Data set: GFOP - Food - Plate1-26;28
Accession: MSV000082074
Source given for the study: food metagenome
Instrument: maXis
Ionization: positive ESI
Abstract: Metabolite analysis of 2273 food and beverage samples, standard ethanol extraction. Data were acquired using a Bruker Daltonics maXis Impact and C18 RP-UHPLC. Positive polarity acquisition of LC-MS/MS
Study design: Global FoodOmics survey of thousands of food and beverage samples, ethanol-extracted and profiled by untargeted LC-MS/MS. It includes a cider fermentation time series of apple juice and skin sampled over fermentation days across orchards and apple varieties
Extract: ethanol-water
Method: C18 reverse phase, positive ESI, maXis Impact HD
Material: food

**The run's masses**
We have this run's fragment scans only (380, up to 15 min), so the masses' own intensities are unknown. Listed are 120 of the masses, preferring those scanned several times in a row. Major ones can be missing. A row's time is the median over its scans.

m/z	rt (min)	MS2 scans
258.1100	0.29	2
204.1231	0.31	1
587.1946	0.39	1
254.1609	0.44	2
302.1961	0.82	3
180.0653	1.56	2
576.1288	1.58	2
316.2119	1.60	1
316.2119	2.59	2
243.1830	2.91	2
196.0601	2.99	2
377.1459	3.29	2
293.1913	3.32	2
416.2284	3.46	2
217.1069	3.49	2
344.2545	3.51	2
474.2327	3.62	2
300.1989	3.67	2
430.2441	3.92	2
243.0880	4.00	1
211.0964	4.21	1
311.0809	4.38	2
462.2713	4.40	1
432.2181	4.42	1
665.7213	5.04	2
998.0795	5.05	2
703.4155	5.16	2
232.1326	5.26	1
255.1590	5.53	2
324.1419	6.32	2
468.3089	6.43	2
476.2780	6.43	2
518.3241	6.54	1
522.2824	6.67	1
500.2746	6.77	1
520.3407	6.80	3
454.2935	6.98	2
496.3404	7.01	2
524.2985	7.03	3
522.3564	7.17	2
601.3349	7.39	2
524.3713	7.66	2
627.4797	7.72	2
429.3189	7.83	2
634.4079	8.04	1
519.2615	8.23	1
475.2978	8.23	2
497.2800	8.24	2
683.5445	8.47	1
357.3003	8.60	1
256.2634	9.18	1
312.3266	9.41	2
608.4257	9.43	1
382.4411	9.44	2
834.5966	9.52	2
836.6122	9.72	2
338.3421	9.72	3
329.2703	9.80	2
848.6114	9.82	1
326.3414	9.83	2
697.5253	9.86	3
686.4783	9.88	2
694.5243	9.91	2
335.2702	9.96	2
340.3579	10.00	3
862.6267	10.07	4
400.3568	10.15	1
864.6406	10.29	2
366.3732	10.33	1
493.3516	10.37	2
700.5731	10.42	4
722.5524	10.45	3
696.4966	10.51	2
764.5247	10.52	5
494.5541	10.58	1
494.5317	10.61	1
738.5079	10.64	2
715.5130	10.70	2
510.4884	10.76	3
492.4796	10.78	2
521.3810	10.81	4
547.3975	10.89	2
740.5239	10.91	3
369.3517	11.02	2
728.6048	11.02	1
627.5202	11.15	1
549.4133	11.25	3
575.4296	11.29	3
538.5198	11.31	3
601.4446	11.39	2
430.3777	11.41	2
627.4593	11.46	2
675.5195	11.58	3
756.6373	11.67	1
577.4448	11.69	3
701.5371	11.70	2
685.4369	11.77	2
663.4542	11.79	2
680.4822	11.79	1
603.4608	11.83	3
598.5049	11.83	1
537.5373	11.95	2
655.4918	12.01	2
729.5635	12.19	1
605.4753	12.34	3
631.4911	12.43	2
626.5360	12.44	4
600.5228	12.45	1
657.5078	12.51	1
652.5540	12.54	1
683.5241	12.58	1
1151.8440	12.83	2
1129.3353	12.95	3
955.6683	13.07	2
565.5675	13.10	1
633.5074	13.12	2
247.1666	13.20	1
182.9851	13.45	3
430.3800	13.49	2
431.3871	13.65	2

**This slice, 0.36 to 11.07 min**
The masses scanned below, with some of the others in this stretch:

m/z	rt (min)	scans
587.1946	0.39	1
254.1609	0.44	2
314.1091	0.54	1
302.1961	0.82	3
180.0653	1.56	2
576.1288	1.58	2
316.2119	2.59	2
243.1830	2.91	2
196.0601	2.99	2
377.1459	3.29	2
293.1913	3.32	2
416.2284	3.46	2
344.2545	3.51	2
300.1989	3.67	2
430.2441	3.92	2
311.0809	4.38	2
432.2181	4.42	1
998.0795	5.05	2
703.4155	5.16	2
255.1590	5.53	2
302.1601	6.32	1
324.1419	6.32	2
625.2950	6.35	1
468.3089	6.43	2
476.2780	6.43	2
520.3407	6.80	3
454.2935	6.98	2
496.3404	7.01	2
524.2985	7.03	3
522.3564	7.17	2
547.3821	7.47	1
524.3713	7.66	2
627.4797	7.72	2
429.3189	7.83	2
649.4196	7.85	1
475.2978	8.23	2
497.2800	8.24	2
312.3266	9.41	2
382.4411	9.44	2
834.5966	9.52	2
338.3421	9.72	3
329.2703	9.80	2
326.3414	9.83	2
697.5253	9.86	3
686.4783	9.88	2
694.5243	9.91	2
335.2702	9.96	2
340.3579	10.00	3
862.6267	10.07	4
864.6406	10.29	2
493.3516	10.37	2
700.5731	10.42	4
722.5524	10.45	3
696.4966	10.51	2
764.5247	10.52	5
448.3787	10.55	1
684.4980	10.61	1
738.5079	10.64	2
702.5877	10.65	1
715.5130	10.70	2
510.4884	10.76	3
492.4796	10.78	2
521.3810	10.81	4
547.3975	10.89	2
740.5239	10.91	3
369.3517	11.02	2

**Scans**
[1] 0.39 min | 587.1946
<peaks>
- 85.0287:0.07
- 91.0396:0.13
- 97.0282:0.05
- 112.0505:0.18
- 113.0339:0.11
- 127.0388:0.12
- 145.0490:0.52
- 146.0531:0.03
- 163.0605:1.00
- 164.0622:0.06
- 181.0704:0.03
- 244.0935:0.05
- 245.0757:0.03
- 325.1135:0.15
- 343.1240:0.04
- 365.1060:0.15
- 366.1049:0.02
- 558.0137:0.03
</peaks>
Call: By mass alone: 112.0505 C4H6N3O+, 91.0396 C3H7O3+, 85.0287 C4H5O2+. Formula candidates: C22H31N6O13+, score 0.22.

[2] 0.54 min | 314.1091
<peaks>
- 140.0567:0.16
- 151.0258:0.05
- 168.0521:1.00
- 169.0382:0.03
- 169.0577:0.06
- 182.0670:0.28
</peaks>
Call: Likely formula C11H15N5O6 ([M+H]+, ion C11H16N5O6+). Likely class: Purine nucleosides.
Structure candidates for C11H15N5O6 [M+H]+, most likely first: CC1(O)C(O)C(CO)OC1n1c(=O)[nH]c2c(=O)[nH]c(N)nc21 11%; COC1C(O)C(CO)OC1n1c(=O)[nH]c2c(=O)[nH]c(N)nc21 4%; COCC1OC(n2c(=O)[nH]c3c(=O)[nH]c(N)nc32)C(O)C1O 4%; not listed 81%
Assigned peaks: 151.0258: C5H3N4O2+; 168.0521: C5H6N5O2+; 182.0670: C6H8N5O2+

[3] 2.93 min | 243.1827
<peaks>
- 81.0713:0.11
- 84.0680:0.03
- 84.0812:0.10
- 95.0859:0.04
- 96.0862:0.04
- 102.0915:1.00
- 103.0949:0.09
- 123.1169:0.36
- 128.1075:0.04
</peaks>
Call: By mass alone: 123.1169 C9H15+, 102.0915 C5H12NO+, 84.0812 C5H10N+. Formula candidates: C11H23N4O2+, score 0.10.

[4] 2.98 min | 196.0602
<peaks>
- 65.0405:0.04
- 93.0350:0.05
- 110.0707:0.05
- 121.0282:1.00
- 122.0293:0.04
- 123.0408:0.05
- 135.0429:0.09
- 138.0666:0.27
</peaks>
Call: Tentative composition C9H10NO4+. This scan alone may not settle the call.
Assigned peaks: 121.0282: C7H5O2+

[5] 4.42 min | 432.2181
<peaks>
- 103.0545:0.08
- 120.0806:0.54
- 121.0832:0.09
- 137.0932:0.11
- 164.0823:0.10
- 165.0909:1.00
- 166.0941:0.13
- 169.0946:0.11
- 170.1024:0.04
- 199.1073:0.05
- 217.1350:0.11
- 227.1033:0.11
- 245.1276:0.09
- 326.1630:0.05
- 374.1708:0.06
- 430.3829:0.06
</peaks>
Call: By mass alone: 120.0806 C8H10N+, 103.0545 C8H7+. Commonly read as 120.0806 (phenylalanine immonium), though other structures fit.

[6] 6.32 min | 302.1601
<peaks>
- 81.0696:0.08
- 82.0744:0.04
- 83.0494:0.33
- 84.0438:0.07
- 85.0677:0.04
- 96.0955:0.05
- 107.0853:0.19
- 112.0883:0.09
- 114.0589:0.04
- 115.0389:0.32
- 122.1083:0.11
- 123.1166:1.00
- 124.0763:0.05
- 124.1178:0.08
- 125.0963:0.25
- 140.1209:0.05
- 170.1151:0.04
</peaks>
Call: Tentative composition C14H24NO6+.
Assigned peaks: 81.0696: C6H9+; 83.0494: C5H7O+; 84.0438: C4H6NO+; 107.0853: C8H11+; 115.0389: C5H7O3+; 123.1166: C9H15+; 124.0763: C7H10NO+; 125.0963: C8H13O+

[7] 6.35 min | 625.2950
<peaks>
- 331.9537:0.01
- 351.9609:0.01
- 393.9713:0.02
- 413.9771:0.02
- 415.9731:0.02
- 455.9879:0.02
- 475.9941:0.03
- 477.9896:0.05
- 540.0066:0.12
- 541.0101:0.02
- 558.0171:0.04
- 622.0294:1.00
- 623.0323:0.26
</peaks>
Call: Tentative composition C29H42N6NaO8+. The call may need more than this one scan. Much of the strong signal is not assigned to this ion.

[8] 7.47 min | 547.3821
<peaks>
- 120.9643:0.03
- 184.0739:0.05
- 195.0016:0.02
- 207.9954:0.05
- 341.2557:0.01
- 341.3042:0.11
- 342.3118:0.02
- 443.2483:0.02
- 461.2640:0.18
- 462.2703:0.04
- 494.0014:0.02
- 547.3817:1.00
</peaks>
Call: Composition C27H56NaO9+; not identified further. Another ion of the same compound would help confirm this.

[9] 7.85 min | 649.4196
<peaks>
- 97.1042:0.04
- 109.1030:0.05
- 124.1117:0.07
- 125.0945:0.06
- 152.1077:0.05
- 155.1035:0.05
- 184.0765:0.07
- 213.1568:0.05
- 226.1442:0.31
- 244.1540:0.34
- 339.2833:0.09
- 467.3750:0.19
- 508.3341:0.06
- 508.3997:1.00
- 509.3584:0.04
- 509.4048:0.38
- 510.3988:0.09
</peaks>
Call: Neutral losses: C2H8NO4P to 508.3997. By mass alone: 152.1077 C9H14NO+, 124.1117 C8H14N+.

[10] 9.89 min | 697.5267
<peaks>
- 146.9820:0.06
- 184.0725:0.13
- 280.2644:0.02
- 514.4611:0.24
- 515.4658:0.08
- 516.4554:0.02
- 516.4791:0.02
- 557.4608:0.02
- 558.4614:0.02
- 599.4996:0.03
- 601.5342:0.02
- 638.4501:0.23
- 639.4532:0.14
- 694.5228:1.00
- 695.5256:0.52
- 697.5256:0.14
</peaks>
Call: Composition C37H75N2NaO6P+; not identified further. Much of the strong signal is not assigned to this ion.

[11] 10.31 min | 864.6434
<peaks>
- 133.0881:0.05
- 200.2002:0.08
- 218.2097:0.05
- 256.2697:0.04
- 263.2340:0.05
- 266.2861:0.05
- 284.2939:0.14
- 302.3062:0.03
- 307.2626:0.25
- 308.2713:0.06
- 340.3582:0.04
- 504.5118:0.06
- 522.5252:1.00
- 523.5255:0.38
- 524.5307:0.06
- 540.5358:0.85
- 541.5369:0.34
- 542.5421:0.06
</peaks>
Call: A weak lead: Hex2Cer 34:0;O2, C46H89NO13, [M+H]+.
Assigned peaks: 200.2002: C12H26NO+; 284.2939: C18H38NO+; 307.2626: C20H35O2+; 340.3582: C22H46NO+; 522.5252: C34H68NO2+; 540.5358: C34H70NO3+

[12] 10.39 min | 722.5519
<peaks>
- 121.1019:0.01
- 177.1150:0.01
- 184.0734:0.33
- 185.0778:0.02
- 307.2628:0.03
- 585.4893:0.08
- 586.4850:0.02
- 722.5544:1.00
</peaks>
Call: Formula candidates: C40H77NNaO8+, score 0.08.

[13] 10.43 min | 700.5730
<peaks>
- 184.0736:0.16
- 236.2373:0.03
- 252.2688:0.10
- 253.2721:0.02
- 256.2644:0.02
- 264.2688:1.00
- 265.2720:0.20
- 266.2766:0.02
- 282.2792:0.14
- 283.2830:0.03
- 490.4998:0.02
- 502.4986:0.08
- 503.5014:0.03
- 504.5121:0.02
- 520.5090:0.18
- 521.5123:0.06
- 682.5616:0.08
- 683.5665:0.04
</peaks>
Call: Level 3: HexCer 18:1;O2/16:0 | C40H77NO8 | [M+H]+.
Assigned peaks: 252.2688: C17H34N+; 264.2688: C18H34N+; 282.2792: C18H36NO+; 502.4986: C34H64NO+; 520.5090: C34H66NO2+; 682.5616: C40H76NO7+

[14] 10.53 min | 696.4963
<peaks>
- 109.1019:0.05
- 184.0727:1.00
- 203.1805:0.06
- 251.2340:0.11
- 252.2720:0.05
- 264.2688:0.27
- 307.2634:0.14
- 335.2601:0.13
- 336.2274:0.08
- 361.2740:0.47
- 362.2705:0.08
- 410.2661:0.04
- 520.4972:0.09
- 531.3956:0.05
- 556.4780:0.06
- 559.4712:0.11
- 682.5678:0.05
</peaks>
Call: Tentative composition C39H71NO7P+. Likely class: Glycerophospholipids.
Assigned peaks: 109.1019: C8H13+; 184.0727: C5H15NO4P+; 203.1805: C15H23+; 264.2688: C18H34N+; 307.2634: C20H35O2+; 361.2740: C23H37O3+; 362.2705: C22H36NO3+; 410.2661: C19H41NO6P+; 531.3956: C33H56O3P+; 559.4712: C36H63O4+

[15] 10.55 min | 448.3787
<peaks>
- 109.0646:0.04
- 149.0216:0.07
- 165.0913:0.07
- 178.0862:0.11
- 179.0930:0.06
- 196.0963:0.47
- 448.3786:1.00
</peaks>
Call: Formula candidates: C28H50NO3+, score 0.77. If right, neutral C28H49NO3, [M+H]+. Assuming C28H50NO3+: fragments: 196.0963 C10H14NO3+, 178.0862 C10H12NO2+, 165.0913 C10H13O2+, 109.0646 C7H9O+.

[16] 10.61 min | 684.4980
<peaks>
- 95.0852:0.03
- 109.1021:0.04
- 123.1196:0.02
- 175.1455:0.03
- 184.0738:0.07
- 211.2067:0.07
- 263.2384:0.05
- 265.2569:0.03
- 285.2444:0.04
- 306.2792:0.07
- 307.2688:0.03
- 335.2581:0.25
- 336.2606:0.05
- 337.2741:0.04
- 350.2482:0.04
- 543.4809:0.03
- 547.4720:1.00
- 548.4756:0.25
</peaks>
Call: Likely formula C38H72NO8P ([M+H-H2O]+, ion C38H71NO7P+). Likely class: Glycerophospholipids.
Structure candidates for C38H72NO8P [M+H-H2O]+, most likely first: CCCCCC=CCC=CCCCCCCCC(=O)OC(COC(=O)CCCCCCCCCCCCC)COP(=O)(O)OCCNC 24%; CCCCCC=CCC=CCCCCCCCC(=O)OCC(COP(=O)(O)OCCNC)OC(=O)CCCCCCCCCCCCC 16%; not listed 60%
Assigned peaks: 109.1021: C8H13+; 184.0738: C5H15NO4P+; 211.2067: C14H27O+; 263.2384: C18H31O+; 306.2792: C20H36NO+; 335.2581: C21H35O3+; 337.2741: C21H37O3+; 350.2482: C24H32NO+; 547.4720: C35H63O4+

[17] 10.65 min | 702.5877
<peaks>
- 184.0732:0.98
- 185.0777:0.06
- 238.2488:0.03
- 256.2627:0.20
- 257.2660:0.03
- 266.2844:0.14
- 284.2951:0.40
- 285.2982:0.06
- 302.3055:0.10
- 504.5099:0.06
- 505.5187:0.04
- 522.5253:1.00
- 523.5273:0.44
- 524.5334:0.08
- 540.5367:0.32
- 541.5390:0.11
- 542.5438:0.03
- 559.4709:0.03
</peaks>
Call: Neutral losses: C6H10O5 to 540.5367, C6H12O6 to 522.5253.

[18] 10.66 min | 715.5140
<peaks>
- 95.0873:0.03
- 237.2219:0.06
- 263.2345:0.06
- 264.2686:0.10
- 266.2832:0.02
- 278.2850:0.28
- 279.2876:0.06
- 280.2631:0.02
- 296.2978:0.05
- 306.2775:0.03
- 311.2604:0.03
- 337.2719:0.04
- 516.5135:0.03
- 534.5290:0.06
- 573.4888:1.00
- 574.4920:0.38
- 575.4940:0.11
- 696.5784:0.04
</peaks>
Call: A weak lead: PE 34:3, C39H72NO8P, [M+H]+. What was isolated is the M+1 isotope of that ion.

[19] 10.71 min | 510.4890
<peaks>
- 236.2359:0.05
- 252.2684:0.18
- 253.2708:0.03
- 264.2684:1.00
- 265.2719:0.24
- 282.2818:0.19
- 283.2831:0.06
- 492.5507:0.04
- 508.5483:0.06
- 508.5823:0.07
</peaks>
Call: Probably Cer 32:1;O2, C32H63NO3, as [M+H]+. This scan alone may not settle the call.
Assigned peaks: 252.2684: C17H34N+; 264.2684: C18H34N+

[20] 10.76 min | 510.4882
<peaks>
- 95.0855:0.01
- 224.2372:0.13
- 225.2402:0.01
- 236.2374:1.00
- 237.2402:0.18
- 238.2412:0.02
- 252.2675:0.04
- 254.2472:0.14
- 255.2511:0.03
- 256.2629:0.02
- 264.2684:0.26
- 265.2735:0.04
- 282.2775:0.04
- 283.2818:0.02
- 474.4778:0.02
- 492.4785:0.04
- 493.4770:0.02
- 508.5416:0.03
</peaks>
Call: Probably Cer 32:1;O2, C32H63NO3, as [M+H]+.
Assigned peaks: 224.2372: C15H30N+; 236.2374: C16H30N+; 254.2472: C16H32NO+; 264.2684: C18H34N+

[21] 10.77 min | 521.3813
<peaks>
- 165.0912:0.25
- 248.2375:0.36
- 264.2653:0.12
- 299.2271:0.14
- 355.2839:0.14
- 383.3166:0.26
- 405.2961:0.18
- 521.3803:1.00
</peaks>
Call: Tentative composition C29H54NaO6+. Likely class: Glycerolipids.
Assigned peaks: 165.0912: C10H13O2+; 355.2839: C21H39O4+; 383.3166: C23H43O4+; 405.2961: C23H42NaO4+; 521.3803: C29H54NaO6+ precursor

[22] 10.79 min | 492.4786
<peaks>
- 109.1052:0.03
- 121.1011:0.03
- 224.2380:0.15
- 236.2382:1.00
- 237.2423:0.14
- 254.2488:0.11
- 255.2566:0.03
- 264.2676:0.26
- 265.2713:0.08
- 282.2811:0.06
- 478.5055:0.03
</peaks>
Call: Appears at about the same time as scan 19, and together they fit one molecule, C32H63NO3, as [M+H]+ there and [M+H-H2O]+ here. A weak lead: Cer 32:1;O2, C32H63NO3, [M+H-H2O]+.
Assigned peaks: 224.2380: C15H30N+; 236.2382: C16H30N+; 254.2488: C16H32NO+; 264.2676: C18H34N+

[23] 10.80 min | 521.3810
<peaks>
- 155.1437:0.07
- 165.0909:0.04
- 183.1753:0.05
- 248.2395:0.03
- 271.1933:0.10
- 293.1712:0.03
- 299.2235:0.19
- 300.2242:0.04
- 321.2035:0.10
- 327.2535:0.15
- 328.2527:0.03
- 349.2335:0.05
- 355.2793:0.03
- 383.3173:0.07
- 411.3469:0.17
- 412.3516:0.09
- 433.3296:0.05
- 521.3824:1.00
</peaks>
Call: Composition C29H54NaO6+; not identified further. Likely class: Glycerolipids.
Assigned peaks: 155.1437: C10H19O+; 165.0909: C10H13O2+; 183.1753: C12H23O+; 293.1712: C15H26NaO4+; 321.2035: C17H30NaO4+; 327.2535: C19H35O4+; 383.3173: C23H43O4+; 411.3469: C25H47O4+; 521.3824: C29H54NaO6+ precursor

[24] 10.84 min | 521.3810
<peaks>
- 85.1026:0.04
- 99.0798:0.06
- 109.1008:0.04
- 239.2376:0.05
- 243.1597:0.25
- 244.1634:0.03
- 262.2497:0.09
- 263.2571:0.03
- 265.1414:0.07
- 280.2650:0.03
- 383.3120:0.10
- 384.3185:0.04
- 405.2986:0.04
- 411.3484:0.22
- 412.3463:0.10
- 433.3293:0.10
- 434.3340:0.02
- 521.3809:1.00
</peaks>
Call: Tentative composition C29H54NaO6+.
Assigned peaks: 99.0798: C6H11O+; 109.1008: C8H13+; 239.2376: C16H31O+; 243.1597: C13H23O4+; 265.1414: C13H22NaO4+; 383.3120: C21H44NaO4+; 405.2986: C23H42NaO4+; 411.3484: C25H47O4+; 433.3293: C25H46NaO4+; 521.3809: C29H54NaO6+ precursor

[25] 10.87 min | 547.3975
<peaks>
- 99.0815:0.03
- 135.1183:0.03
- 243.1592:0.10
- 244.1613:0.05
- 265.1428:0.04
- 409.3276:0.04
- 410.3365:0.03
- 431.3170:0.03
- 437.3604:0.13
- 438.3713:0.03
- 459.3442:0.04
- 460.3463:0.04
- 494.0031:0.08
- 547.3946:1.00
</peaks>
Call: Tentative composition C31H56NaO6+.
Assigned peaks: 99.0815: C6H11O+; 243.1592: C13H23O4+; 265.1428: C15H21O4+; 409.3276: C23H46NaO4+; 437.3604: C25H50NaO4+; 459.3442: C27H48NaO4+; 547.3946: C31H56NaO6+ precursor

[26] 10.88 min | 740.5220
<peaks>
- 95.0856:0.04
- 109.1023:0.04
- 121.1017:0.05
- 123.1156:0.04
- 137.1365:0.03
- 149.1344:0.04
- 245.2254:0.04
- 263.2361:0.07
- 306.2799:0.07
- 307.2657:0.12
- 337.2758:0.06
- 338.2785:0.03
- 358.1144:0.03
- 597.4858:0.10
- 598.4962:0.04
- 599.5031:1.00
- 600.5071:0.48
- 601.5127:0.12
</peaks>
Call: Fragments are those of a phosphatidylethanolamine. Mass fits PE 36:4, C41H74NO8P, as [M+H]+. Sum composition; the individual chains are not resolved.
Assigned peaks: 121.1017: C9H13+; 263.2361: C18H31O+; 306.2799: C20H36NO+; 598.4962: C35H69NO4P+; 599.5031: C39H67O4+

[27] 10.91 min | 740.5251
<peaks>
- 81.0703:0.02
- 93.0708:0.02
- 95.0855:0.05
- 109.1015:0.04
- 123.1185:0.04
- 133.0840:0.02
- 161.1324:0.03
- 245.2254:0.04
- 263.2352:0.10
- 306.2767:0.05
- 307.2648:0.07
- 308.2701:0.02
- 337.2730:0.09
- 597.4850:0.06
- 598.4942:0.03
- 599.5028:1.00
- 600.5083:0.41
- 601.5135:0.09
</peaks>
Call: [M+H]+ of PE 36:4, C41H74NO8P (rule-based lipid annotation).
Assigned peaks: 95.0855: C7H11+; 109.1015: C8H13+; 307.2648: C20H35O2+; 337.2730: C21H37O3+; 597.4850: C32H70O7P+; 599.5028: C39H67O4+

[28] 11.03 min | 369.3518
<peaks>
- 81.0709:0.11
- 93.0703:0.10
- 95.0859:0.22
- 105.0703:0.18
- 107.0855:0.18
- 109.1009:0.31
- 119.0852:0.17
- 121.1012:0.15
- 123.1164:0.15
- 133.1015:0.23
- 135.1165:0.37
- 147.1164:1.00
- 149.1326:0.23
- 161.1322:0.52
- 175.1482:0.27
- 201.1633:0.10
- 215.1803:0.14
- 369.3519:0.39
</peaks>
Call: Composition C27H45+; not identified further.
Assigned peaks: 81.0709: C6H9+; 93.0703: C7H9+; 95.0859: C7H11+; 105.0703: C8H9+; 107.0855: C8H11+; 109.1009: C8H13+; 119.0852: C9H11+; 121.1012: C9H13+; 123.1164: C9H15+; 133.1015: C10H13+; 135.1165: C10H15+; 147.1164: C11H15+; 149.1326: C11H17+; 161.1322: C12H17+; 175.1482: C13H19+; 201.1633: C15H21+; 215.1803: C16H23+; 369.3519: C27H45+ precursor

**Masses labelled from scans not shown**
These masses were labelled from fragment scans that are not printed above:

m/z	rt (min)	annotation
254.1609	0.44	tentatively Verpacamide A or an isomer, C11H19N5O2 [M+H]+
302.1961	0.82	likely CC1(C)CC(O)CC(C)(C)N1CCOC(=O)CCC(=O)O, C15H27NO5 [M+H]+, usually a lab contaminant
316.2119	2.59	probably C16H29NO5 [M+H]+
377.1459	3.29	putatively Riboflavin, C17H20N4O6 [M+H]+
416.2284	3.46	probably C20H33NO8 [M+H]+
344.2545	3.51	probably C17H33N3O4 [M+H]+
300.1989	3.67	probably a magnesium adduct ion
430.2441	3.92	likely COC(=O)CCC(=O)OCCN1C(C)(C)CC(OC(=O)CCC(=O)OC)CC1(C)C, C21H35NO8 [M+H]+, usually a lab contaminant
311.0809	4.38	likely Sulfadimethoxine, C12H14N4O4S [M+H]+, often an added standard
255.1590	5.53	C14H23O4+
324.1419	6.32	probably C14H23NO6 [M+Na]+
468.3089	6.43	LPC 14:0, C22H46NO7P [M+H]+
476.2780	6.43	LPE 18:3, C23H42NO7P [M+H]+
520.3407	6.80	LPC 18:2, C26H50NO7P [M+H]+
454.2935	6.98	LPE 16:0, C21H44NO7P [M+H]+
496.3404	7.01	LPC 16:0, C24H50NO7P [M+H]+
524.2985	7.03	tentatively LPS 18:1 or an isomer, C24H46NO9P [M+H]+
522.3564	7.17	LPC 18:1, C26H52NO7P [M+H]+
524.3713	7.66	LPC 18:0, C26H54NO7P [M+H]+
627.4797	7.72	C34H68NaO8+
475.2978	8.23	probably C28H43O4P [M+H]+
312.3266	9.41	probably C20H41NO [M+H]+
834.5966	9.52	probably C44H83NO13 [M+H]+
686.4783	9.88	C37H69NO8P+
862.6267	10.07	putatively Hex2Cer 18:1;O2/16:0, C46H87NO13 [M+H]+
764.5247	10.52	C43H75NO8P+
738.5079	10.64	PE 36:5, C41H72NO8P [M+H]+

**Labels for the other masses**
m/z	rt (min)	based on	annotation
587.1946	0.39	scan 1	no label
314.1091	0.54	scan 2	probably C11H15N5O6 [M+H]+
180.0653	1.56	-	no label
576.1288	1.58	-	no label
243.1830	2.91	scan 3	no label
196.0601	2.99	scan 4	tentatively C9H10NO4+
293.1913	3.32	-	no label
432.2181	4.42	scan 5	no label
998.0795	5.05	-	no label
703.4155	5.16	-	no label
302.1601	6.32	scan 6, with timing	probably [M+H]+ of the molecule that gives 324.1419 (C14H23NO6)
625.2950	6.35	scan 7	tentatively C29H42N6NaO8+ (the spectrum may be mixed)
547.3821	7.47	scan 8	probably C27H56NaO9+
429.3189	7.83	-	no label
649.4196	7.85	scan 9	no label
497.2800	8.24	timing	probably [M+Na]+ of the molecule that gives 475.2978 (C28H43O4P)
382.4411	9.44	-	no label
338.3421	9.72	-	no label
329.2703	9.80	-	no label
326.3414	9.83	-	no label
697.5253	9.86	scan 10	probably C37H75N2NaO6P+ (the spectrum may be mixed)
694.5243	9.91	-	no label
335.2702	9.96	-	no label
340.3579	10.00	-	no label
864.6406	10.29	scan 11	tentatively Hex2Cer 34:0;O2, C46H89NO13 [M+H]+
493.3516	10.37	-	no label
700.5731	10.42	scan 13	HexCer 18:1;O2/16:0, C40H77NO8 [M+H]+
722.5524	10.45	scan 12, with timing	probably [M+Na]+ of the molecule that gives 700.5731 (HexCer 18:1;O2/16:0)
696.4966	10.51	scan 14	tentatively C39H71NO7P+
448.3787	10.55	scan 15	no label
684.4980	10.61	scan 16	probably C38H72NO8P [M+H-H2O]+
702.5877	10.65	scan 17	no label
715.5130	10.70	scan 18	perhaps an isotope peak of C39H73NO8P+
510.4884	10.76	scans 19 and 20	likely Cer 32:1;O2, C32H63NO3 [M+H]+
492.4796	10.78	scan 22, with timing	probably [M+H-H2O]+ of the molecule that gives 510.4884 (likely Cer 32:1;O2)
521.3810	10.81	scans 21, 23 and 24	tentatively C29H54NaO6+
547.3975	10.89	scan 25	tentatively C31H56NaO6+
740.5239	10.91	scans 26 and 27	PE 36:4, C41H74NO8P [M+H]+
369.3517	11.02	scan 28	C27H45+

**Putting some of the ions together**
- At 6.32 min, 2 masses probably come from one molecule, C14H23NO6: 324.1419 [M+Na]+ and 302.1601 [M+H]+.
- At 8.23 min, 2 masses probably come from one molecule, C28H43O4P: 475.2978 [M+H]+ and 497.2800 [M+Na]+.
- At 10.42 min, 2 masses probably come from one molecule, HexCer 18:1;O2/16:0 (C40H77NO8): 700.5731 [M+H]+ and 722.5524 [M+Na]+.
- At 10.76 min, 2 masses probably come from one molecule, likely Cer 32:1;O2 (C32H63NO3): 510.4884 [M+H]+ and 492.4796 [M+H-H2O]+.